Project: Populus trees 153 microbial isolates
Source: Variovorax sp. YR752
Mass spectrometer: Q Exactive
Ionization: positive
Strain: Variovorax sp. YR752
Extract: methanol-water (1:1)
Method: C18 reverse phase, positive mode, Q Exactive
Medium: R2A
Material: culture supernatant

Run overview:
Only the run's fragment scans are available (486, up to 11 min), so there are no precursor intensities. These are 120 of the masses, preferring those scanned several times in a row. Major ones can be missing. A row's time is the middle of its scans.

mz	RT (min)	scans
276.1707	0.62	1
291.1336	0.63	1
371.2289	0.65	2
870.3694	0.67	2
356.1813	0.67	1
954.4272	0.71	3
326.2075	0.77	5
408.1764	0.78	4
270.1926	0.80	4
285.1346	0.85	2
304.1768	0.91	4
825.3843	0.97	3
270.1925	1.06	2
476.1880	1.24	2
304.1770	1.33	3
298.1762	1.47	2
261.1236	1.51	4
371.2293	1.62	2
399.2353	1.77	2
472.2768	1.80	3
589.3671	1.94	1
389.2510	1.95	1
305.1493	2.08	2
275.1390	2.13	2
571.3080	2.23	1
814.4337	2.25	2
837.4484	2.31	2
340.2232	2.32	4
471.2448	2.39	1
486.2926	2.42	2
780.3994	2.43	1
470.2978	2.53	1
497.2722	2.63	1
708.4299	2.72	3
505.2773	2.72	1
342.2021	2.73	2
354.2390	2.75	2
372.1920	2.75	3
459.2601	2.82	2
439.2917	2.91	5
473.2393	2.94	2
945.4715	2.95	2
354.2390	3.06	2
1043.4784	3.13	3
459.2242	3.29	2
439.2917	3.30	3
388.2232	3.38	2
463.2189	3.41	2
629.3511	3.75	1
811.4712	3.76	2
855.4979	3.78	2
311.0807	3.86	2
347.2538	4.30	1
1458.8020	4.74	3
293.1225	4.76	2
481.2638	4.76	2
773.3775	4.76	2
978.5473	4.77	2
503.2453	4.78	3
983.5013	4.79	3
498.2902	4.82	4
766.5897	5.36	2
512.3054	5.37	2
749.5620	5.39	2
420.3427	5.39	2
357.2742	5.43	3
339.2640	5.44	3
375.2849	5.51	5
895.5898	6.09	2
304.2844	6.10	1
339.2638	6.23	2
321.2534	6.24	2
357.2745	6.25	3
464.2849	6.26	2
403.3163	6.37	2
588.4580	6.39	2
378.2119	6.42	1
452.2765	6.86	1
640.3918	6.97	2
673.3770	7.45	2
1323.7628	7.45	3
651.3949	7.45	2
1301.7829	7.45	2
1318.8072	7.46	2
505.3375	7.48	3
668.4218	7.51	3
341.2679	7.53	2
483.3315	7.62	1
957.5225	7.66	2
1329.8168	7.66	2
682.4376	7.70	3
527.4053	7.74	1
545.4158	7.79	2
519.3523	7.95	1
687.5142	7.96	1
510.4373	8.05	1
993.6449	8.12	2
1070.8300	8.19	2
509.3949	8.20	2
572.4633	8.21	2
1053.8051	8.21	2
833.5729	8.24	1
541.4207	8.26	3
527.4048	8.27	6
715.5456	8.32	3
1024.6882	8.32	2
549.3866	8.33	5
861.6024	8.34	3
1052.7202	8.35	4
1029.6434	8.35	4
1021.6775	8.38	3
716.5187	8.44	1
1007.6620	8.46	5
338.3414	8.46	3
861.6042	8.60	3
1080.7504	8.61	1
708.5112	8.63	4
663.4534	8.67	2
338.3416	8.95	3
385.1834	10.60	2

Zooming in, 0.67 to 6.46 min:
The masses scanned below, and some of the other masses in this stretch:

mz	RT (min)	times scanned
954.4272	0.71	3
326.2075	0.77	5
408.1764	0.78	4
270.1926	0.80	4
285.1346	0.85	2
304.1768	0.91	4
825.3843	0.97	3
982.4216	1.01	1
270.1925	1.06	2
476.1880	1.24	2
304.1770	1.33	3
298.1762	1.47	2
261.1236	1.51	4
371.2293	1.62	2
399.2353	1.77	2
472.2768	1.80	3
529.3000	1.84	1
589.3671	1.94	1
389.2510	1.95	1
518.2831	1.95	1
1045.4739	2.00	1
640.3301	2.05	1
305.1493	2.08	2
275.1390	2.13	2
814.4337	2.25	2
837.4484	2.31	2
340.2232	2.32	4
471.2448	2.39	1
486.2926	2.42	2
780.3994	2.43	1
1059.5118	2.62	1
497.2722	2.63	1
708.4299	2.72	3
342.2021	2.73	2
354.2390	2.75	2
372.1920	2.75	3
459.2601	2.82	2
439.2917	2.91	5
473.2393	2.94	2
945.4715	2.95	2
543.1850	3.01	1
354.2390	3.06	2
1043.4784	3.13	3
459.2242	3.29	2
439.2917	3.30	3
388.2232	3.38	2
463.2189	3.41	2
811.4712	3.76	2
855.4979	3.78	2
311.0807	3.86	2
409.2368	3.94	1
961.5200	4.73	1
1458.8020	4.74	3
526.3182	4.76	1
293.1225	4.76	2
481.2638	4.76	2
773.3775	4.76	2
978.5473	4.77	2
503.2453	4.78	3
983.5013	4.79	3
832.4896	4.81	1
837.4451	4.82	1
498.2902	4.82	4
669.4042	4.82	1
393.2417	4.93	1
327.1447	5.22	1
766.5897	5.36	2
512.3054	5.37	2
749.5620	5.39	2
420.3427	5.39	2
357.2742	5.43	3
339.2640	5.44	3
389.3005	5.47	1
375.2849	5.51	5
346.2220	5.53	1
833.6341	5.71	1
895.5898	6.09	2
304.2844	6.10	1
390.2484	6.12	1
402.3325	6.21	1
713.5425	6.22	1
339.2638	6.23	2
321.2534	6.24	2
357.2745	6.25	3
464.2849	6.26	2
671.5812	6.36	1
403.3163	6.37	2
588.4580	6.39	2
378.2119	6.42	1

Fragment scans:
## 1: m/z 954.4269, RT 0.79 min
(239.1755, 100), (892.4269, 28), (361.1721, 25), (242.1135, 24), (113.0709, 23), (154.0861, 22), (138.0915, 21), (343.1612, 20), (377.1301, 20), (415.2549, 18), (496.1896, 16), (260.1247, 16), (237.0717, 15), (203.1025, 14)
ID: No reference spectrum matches. No confident formula. Low-mass fragments fit 154.0861 C8H12NO2+, 138.0915 C8H12NO+, 113.0709 C5H9N2O+.

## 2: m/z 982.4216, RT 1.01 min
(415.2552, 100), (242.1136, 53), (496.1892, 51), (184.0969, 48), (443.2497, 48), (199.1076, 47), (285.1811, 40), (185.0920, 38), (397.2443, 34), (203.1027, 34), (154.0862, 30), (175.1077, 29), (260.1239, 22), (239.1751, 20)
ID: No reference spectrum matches. No confident formula. Low-mass fragments fit 154.0862 C8H12NO2+.

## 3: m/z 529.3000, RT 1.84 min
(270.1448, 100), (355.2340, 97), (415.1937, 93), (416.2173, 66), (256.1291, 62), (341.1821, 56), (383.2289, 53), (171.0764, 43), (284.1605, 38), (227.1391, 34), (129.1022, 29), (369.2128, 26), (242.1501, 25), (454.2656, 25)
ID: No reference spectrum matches. No confident formula. Low-mass fragments fit 171.0764 C7H11N2O3+, 129.1022 C6H13N2O+.

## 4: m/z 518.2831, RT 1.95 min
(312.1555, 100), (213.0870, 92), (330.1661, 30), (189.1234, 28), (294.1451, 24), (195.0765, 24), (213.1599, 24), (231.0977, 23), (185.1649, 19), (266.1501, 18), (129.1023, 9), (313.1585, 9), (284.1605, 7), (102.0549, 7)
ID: Ion C22H40N5O9+, likely [M+H]+ of C22H39N5O9; structure open. A better scan would help confirm this. Confidence 0.85.

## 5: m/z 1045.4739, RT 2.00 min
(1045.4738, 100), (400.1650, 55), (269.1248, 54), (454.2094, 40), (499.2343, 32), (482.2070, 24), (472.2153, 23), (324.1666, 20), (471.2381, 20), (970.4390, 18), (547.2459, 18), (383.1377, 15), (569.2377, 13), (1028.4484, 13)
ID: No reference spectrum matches. No confident formula. Losses from the precursor: NH3 to 1028.4484.

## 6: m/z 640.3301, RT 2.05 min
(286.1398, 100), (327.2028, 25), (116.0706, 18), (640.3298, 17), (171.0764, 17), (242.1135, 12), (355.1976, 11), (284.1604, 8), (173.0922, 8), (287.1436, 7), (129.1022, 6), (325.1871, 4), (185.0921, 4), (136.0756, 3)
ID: Fragment formulas: 286.1398 C12H20N3O5+, 171.0764 C7H11N2O3+, 116.0706 C5H10NO2+. Tentative composition C28H46N7O10+. Confidence 0.79.

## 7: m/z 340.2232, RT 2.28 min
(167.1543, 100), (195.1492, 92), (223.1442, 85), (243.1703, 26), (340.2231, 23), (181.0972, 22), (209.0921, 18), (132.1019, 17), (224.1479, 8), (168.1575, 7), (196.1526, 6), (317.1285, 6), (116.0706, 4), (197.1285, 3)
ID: Assigned product ions: 195.1492 C11H19N2O+, 167.1543 C10H19N2+. Tentative composition C17H30N3O4+. Confidence 0.78.

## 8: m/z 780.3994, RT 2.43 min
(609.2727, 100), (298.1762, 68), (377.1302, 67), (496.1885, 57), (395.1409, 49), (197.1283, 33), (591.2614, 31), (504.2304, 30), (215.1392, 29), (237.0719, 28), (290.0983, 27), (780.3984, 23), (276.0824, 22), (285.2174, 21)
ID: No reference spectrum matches. No confident formula.

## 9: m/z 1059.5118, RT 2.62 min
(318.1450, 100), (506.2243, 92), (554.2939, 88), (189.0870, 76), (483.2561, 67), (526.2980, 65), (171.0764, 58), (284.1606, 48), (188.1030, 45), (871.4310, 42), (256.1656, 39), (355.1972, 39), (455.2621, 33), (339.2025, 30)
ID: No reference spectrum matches. No confident formula. Low-mass fragments fit 171.0764 C7H11N2O3+.

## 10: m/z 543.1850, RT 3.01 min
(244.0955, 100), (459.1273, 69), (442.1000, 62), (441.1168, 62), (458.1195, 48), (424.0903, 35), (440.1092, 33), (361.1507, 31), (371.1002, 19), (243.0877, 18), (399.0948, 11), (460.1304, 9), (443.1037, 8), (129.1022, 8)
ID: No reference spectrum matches. No confident formula. Low-mass fragments fit 129.1022 C6H13N2O+.

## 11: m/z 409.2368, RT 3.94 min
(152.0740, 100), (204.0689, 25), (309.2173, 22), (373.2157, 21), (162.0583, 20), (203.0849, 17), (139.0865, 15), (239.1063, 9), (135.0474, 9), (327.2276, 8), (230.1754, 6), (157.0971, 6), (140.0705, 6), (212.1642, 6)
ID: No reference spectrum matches. Ranked ion formulas (unconfirmed): C18H37N2O6S+, score 0.15. Losses from the precursor: 2 H2O to 373.2157. Low-mass fragments fit 157.0971 C7H13N2O2+, 140.0705 C7H10NO2+, 139.0865 C7H11N2O+.

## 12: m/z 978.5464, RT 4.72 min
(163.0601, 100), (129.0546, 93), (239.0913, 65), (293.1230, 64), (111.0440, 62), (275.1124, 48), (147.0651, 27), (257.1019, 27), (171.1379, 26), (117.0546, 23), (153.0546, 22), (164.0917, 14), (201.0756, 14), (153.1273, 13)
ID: Ion C44H84NO22+, likely [2M+NH4]+ of C22H40O11; structure open. This ion alone may not settle the call. Confidence 0.80.

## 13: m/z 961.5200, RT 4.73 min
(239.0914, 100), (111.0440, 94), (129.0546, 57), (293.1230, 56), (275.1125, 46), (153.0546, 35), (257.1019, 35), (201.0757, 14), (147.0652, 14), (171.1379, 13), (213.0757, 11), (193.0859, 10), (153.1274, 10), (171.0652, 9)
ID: Elutes with scan 12, and together they fit one molecule, C22H40O11, as [2M+NH4]+ there and [2M+H]+ here. So this ion is probably C44H81O22+.

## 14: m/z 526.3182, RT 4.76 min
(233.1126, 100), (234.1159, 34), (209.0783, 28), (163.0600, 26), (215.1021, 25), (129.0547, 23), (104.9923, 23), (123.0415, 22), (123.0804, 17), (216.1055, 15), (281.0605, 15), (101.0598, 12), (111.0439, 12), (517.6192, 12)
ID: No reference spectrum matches. No confident formula. Low-mass fragments fit 129.0547 C6H9O3+, 123.0804 C8H11O+, 111.0439 C6H7O2+, 101.0598 C5H9O2+.

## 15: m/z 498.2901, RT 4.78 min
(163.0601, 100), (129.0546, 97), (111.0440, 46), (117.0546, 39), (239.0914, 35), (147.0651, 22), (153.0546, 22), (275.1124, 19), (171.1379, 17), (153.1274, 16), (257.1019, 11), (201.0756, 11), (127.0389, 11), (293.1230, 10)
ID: Appears at about the same time as scan 12, and together they fit one molecule, C22H40O11, as [2M+NH4]+ there and [M+NH4]+ here. Assigned ions: 163.0601 C6H11O5+, 129.0546 C6H9O3+, 111.0440 C6H7O2+. [M+NH4]+ of C22H40O11; a weak lead is CCCCCCCC(CC(=O)O)OC1OC(C)C(O)C(O)C1OC1OC(C)C(O)C(O)C1O or something close to it. Confidence 0.51.
Ranked candidates for C22H40O11 [M+NH4]+:
  CCCCCCCC(CC(=O)O)OC1OC(C)C(O)C(O)C1OC1OC(C)C(O)C(O)C1O, p=0.27
  something else, p=0.73

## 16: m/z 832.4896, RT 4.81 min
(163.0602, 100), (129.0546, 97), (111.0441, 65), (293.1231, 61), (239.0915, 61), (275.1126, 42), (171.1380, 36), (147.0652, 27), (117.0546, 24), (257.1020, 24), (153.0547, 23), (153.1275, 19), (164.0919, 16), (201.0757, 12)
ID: Peaks explained: 163.0602 C6H11O5+, 129.0546 C6H9O3+, 111.0441 C6H7O2+. Ion C38H74NO18+, likely [M+NH4]+ of C38H70O18; structure open. Confidence 0.79.

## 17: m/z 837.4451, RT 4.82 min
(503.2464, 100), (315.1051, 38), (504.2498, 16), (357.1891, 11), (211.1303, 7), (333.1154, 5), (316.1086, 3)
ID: Comes out with scan 16, and the two masses fit one molecule, C38H70O18, as [M+NH4]+ there and [M+Na]+ here. The ion is then C38H70NaO18+.

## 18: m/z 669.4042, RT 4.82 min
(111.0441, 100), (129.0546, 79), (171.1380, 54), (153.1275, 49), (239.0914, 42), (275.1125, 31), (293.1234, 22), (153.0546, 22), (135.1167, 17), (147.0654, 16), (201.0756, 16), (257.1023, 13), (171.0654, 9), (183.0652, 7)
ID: Fragments: 129.0546 C6H9O3+, 111.0441 C6H7O2+. Tentative composition C32H61O14+. Confidence 0.65.

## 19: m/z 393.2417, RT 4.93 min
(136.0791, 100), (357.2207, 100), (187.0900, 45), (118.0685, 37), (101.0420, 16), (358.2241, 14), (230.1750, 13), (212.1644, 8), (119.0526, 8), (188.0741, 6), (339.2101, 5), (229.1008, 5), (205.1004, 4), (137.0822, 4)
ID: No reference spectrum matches. Ranked ion formulas (unconfirmed): C18H37N2O5S+, score 0.14. Losses from the precursor: 2 H2O to 357.2207.

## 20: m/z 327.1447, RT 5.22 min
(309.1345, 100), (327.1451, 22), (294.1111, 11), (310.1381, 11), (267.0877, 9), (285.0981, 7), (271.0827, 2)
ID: Assigned product ions: 309.1345 C17H17N4O2+, 285.0981 C14H13N4O3+, 267.0877 C14H11N4O2+. Tentative composition C17H19N4O3+. Confidence 0.85.

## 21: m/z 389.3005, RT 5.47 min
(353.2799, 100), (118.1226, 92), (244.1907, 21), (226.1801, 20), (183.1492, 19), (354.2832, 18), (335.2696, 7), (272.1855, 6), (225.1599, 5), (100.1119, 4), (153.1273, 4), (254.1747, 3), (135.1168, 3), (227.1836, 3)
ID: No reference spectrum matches. Ranked ion formulas (unconfirmed): C20H41N2O5+, score 0.43. Losses from the precursor: 2 H2O to 353.2799. Low-mass fragments fit 118.1226 C6H16NO+.

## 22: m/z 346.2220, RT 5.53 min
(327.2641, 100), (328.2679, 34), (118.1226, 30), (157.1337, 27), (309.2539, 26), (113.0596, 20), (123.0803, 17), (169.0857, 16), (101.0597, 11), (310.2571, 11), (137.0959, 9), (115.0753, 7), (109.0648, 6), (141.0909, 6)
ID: Tentative composition C17H32NO6+. The call may need more than this one scan. Some main peaks are unassigned, so the spectrum may be mixed.

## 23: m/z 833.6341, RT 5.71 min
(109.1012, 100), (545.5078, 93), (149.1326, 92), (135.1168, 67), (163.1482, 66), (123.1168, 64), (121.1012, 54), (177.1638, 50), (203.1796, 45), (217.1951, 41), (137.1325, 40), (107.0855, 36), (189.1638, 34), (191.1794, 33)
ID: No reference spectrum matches. No confident formula. Low-mass fragments fit 163.1482 C12H19+, 149.1326 C11H17+, 135.1168 C10H15+, 123.1168 C9H15+, 109.1012 C8H13+.

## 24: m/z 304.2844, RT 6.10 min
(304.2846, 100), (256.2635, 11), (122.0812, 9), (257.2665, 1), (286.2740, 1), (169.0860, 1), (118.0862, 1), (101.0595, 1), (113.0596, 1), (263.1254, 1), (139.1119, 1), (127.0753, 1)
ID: Assigned ions: 286.2740 C17H36NO2+, 256.2635 C16H34NO+, 122.0812 C4H12NO3+, 118.0862 C5H12NO2+, 113.0596 C6H9O2+, 101.0595 C5H9O2+. [M+H]+ of C17H37NO3; a weak lead is N,N-bis(2-hydroxyethyl)tridecan-1-amine oxide, CCCCCCCCCCCCC[N+]([O-])(CCO)CCO or something close to it. Confidence 0.67. Likely class: Organonitrogen compounds.

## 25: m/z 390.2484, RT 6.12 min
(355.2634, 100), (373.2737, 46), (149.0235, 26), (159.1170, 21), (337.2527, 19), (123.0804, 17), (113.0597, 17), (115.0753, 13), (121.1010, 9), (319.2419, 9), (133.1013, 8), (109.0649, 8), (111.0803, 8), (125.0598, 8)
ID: Tentative composition C19H36NO7+. A better scan would help confirm this. Some main peaks are unassigned, so the spectrum may be mixed.

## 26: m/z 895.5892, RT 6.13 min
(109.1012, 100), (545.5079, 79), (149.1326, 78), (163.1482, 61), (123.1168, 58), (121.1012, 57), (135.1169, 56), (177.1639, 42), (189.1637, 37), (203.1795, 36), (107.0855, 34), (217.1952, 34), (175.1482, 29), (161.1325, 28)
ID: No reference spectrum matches. No confident formula. Low-mass fragments fit 163.1482 C12H19+, 149.1326 C11H17+, 123.1168 C9H15+, 121.1012 C9H13+, 109.1012 C8H13+.

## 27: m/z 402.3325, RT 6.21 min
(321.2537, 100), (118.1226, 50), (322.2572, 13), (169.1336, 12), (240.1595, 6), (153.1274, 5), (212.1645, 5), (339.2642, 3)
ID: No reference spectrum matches. Ranked ion formulas (unconfirmed): C21H44N3O4+, score 0.20. Low-mass fragments fit 169.1336 C9H17N2O+, 153.1274 C10H17O+, 118.1226 C6H16NO+.

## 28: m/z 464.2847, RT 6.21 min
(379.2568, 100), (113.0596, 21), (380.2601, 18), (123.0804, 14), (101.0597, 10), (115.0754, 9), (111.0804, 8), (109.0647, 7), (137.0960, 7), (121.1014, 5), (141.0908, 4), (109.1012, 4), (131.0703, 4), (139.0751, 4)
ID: The ion is C22H42NO9+. A better scan would help confirm this. Confidence 0.93.

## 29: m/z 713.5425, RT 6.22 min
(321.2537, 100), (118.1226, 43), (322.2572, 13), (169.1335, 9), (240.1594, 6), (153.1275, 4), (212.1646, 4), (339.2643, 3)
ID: [2M+H]+ of C19H36N2O4; best candidate, uncertain: CCCCCCCC=CC(=O)NC(CO)C(=O)NC(CO)CC(C)C. Confidence 0.56. Likely class: Carboxylic acids and derivatives. This ion alone may not settle the call.

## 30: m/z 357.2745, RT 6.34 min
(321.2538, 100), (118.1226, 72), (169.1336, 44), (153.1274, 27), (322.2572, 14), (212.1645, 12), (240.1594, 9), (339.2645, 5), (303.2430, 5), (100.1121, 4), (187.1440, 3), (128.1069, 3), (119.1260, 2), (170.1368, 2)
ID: Elutes with scan 29, and the two masses fit one molecule, C19H36N2O4, as [2M+H]+ there and [M+H]+ here. Peaks explained: 321.2538 C19H33N2O2+, 169.1336 C9H17N2O+, 118.1226 C6H16NO+. [M+H]+ of C19H36N2O4; best candidate, uncertain: CCCCCCCC=CC(=O)NC(CO)C(=O)NC(CO)CC(C)C. Confidence 0.63. Likely class: Carboxylic acids and derivatives.
Ranked candidates for C19H36N2O4 [M+H]+:
  CCCCCCCC=CC(=O)NC(CO)C(=O)NC(CO)CC(C)C, p=0.63
  something else, p=0.37

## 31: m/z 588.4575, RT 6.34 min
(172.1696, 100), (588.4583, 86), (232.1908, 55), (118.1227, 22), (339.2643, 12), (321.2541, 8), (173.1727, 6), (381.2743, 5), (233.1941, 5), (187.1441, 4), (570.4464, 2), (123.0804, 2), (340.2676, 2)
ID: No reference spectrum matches. No confident formula. Low-mass fragments fit 172.1696 C10H22NO+, 118.1227 C6H16NO+.

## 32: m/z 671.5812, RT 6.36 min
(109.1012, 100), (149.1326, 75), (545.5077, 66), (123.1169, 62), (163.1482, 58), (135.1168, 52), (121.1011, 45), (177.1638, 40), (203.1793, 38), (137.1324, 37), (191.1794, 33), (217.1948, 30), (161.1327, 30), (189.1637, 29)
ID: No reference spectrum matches. Ranked ion formulas (unconfirmed): C40H79O7+, score 0.82. The first would be C40H78O7 as [M+H]+. Under C40H79O7+: assigned product ions: 149.1326 C11H17+, 109.1012 C8H13+.

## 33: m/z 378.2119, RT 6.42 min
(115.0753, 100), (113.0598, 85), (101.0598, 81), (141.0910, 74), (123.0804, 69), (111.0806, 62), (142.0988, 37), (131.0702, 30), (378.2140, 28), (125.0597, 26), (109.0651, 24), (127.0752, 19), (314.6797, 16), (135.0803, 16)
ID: Assigned ions: 141.0910 C8H13O2+, 123.0804 C8H11O+, 115.0753 C6H11O2+, 113.0598 C6H9O2+, 111.0806 C7H11O+, 101.0598 C5H9O2+. Tentative composition C17H32NO8+. Confidence 0.58.

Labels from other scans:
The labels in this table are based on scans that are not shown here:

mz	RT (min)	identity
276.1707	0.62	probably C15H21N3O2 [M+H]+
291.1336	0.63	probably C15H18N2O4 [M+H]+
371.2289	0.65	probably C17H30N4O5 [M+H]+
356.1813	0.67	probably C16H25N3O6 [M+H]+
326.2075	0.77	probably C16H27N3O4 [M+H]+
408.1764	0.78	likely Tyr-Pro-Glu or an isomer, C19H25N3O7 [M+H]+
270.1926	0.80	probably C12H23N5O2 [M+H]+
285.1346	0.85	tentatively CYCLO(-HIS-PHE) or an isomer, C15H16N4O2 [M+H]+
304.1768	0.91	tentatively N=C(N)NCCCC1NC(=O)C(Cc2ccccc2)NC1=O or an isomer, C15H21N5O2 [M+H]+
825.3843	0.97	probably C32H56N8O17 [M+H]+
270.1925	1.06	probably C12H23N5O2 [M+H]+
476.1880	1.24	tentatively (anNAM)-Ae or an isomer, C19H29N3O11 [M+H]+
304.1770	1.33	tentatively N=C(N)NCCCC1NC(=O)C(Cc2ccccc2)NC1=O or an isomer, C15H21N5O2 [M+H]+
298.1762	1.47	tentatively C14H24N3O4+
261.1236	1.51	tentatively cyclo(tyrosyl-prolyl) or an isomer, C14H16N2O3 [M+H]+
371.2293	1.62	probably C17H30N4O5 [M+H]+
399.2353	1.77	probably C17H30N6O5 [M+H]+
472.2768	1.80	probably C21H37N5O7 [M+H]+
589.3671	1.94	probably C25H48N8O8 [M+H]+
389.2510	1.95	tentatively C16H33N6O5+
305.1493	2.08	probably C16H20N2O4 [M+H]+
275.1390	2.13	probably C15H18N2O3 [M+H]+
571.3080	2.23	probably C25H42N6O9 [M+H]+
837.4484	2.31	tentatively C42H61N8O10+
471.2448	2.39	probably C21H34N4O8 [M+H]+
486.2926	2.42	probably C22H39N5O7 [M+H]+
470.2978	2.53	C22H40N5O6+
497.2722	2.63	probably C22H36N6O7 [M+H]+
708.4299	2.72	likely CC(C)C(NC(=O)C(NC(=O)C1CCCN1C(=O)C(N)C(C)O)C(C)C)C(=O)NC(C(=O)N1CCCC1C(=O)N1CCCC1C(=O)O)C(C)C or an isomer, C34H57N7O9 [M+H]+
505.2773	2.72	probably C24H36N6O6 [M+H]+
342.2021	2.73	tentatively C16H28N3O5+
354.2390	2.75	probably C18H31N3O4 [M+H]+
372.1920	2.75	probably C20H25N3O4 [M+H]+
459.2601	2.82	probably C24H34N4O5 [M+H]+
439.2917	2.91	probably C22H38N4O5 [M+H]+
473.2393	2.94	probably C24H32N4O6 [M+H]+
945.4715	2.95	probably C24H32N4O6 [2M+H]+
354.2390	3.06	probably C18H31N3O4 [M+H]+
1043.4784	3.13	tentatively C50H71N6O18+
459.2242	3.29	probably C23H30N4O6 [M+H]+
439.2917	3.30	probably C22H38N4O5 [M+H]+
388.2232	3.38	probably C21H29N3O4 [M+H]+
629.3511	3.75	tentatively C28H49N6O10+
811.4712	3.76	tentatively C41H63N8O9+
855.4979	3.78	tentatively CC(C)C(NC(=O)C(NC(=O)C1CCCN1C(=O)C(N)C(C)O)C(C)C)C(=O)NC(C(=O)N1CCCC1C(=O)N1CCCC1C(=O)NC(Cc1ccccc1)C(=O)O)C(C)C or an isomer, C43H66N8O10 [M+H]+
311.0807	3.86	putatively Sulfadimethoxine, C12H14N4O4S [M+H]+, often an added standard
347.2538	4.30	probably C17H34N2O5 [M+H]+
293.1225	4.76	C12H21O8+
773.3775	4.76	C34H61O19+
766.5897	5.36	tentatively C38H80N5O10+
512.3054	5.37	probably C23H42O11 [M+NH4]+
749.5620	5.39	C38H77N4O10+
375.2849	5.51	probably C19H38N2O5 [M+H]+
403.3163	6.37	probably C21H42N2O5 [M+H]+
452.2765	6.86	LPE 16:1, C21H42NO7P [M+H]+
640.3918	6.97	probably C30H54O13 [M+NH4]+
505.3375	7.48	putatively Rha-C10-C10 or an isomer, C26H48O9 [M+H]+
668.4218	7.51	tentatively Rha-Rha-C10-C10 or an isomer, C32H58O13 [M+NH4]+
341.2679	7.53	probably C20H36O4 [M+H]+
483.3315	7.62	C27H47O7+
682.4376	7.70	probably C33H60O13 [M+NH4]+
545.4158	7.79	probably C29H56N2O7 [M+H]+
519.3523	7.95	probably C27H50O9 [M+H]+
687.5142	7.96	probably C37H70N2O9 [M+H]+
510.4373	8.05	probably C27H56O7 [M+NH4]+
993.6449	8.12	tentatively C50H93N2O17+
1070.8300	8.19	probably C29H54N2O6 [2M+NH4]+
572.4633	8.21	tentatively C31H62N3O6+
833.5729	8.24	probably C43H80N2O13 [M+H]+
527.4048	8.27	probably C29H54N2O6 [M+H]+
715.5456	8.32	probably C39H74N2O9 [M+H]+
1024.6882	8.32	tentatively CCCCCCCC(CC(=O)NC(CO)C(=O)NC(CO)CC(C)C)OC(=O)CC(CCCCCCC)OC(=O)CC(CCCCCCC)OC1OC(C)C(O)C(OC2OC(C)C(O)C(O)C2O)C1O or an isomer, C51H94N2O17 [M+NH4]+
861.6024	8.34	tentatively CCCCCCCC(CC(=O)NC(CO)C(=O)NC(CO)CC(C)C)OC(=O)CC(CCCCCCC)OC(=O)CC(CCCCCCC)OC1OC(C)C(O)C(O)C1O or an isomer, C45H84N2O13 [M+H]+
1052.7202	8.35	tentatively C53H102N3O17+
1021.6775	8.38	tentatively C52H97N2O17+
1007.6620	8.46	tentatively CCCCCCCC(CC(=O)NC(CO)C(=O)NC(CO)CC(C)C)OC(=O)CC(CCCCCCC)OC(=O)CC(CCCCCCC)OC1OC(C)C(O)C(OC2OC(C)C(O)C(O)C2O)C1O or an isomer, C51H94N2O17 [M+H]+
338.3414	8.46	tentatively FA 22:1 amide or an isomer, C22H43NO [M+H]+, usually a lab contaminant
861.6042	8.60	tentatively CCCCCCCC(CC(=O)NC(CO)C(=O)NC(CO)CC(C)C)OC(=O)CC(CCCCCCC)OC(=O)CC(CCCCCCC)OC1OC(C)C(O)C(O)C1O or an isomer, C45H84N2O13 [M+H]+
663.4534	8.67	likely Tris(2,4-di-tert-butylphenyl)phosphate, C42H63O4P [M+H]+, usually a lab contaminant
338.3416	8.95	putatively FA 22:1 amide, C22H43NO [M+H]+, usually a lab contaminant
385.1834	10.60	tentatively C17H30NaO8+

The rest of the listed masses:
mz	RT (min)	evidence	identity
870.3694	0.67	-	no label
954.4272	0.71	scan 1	no label
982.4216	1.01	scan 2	no label
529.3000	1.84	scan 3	no label
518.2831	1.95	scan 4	probably C22H39N5O9 [M+H]+
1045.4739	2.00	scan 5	no label
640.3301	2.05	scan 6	tentatively C28H46N7O10+
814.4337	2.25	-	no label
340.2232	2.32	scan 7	tentatively C17H30N3O4+
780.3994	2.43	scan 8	no label
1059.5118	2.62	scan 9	no label
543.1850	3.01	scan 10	no label
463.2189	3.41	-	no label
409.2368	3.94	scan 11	no label
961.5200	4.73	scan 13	tentatively C44H81O22+
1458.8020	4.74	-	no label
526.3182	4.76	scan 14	no label
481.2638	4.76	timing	probably [M+H]+ of the molecule that gives 498.2902 (C22H40O11)
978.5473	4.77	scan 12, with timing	probably [2M+NH4]+ of the molecule that gives 498.2902 (C22H40O11)
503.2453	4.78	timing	probably [M+Na]+ of the molecule that gives 498.2902 (C22H40O11)
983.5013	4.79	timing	probably [2M+Na]+ of the molecule that gives 498.2902 (C22H40O11)
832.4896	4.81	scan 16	probably C38H70O18 [M+NH4]+
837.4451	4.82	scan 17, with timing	probably [M+Na]+ of the molecule that gives 832.4896 (C38H70O18)
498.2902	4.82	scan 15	tentatively CCCCCCCC(CC(=O)O)OC1OC(C)C(O)C(O)C1OC1OC(C)C(O)C(O)C1O or an isomer, C22H40O11 [M+NH4]+
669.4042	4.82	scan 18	tentatively C32H61O14+
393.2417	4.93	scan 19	no label
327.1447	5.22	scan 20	tentatively C17H19N4O3+
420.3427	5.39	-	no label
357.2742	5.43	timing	probably [M+H-H2O]+ of the molecule that gives 375.2849 (C19H38N2O5)
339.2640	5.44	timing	probably [M+H-2H2O]+ of the molecule that gives 375.2849 (C19H38N2O5)
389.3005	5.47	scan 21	no label
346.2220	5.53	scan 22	tentatively C17H32NO6+ (the spectrum may be mixed)
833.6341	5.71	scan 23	no label
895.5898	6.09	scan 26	no label
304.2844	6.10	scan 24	tentatively N,N-bis(2-hydroxyethyl)tridecan-1-amine oxide or an isomer, C17H37NO3 [M+H]+, usually a lab contaminant
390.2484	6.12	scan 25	tentatively C19H36NO7+ (the spectrum may be mixed)
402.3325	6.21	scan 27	no label
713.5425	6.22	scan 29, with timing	probably [2M+H]+ of the molecule that gives 357.2745 (tentatively CCCCCCCC=CC(=O)NC(CO)C(=O)NC(CO)CC(C)C)
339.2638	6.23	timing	probably [M+H-H2O]+ of the molecule that gives 357.2745 (tentatively CCCCCCCC=CC(=O)NC(CO)C(=O)NC(CO)CC(C)C)
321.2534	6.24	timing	probably [M+H-2H2O]+ of the molecule that gives 357.2745 (tentatively CCCCCCCC=CC(=O)NC(CO)C(=O)NC(CO)CC(C)C)
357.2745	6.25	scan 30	tentatively CCCCCCCC=CC(=O)NC(CO)C(=O)NC(CO)CC(C)C, C19H36N2O4 [M+H]+
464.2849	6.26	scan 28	probably C22H42NO9+
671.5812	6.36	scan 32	no label
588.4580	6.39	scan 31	no label
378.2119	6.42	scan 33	tentatively C17H32NO8+
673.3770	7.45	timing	probably [M+Na]+ of the molecule that gives 668.4218 (tentatively Rha-Rha-C10-C10 or an isomer)
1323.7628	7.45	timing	probably [2M+Na]+ of the molecule that gives 668.4218 (tentatively Rha-Rha-C10-C10 or an isomer)
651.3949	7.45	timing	probably [M+H]+ of the molecule that gives 668.4218 (tentatively Rha-Rha-C10-C10 or an isomer)
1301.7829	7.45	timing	probably [2M+H]+ of the molecule that gives 668.4218 (tentatively Rha-Rha-C10-C10 or an isomer)
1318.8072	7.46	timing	probably [2M+NH4]+ of the molecule that gives 668.4218 (tentatively Rha-Rha-C10-C10 or an isomer)
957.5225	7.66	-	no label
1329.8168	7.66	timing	probably [2M+H]+ of the molecule that gives 682.4376 (C33H60O13)
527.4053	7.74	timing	probably [M+H-H2O]+ of the molecule that gives 545.4158 (C29H56N2O7)
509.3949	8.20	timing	probably [M+H-H2O]+ of the molecule that gives 527.4048 (C29H54N2O6)
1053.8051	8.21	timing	probably [2M+H]+ of the molecule that gives 527.4048 (C29H54N2O6)
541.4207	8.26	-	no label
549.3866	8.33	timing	probably [M+Na]+ of the molecule that gives 527.4048 (C29H54N2O6)
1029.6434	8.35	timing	probably [M+Na]+ of the molecule that gives 1024.6882 (C51H94N2O17)
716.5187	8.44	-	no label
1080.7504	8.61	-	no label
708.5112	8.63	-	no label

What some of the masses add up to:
- At 4.81 min, 2 masses probably come from one molecule, C38H70O18: 832.4896 [M+NH4]+ and 837.4451 [M+Na]+.
- At 4.82 min, 5 masses probably come from one molecule, tentatively CCCCCCCC(CC(=O)O)OC1OC(C)C(O)C(O)C1OC1OC(C)C(O)C(O)C1O or an isomer (C22H40O11): 498.2902 [M+NH4]+, 481.2638 [M+H]+, 503.2453 [M+Na]+, 983.5013 [2M+Na]+ and 978.5473 [2M+NH4]+.
- At 5.51 min, 3 masses probably come from one molecule, C19H38N2O5: 375.2849 [M+H]+, 357.2742 [M+H-H2O]+ and 339.2640 [M+H-2H2O]+.
- At 6.25 min, 4 masses probably come from one molecule, tentatively CCCCCCCC=CC(=O)NC(CO)C(=O)NC(CO)CC(C)C (C19H36N2O4): 357.2745 [M+H]+, 339.2638 [M+H-H2O]+, 321.2534 [M+H-2H2O]+ and 713.5425 [2M+H]+.
- At 7.51 min, 6 masses probably come from one molecule, tentatively Rha-Rha-C10-C10 or an isomer (C32H58O13): 668.4218 [M+NH4]+, 651.3949 [M+H]+, 673.3770 [M+Na]+, 1301.7829 [2M+H]+, 1323.7628 [2M+Na]+ and 1318.8072 [2M+NH4]+.
- At 7.70 min, 2 masses probably come from one molecule, C33H60O13: 682.4376 [M+NH4]+ and 1329.8168 [2M+H]+.
- At 7.79 min, 2 masses probably come from one molecule, C29H56N2O7: 545.4158 [M+H]+ and 527.4053 [M+H-H2O]+.
- At 8.27 min, 4 masses probably come from one molecule, C29H54N2O6: 527.4048 [M+H]+, 549.3866 [M+Na]+, 509.3949 [M+H-H2O]+ and 1053.8051 [2M+H]+.
- At 8.32 min, 2 masses probably come from one molecule, tentatively CCCCCCCC(CC(=O)NC(CO)C(=O)NC(CO)CC(C)C)OC(=O)CC(CCCCCCC)OC(=O)CC(CCCCCCC)OC1OC(C)C(O)C(OC2OC(C)C(O)C(O)C2O)C1O or an isomer (C51H94N2O17): 1024.6882 [M+NH4]+ and 1029.6434 [M+Na]+.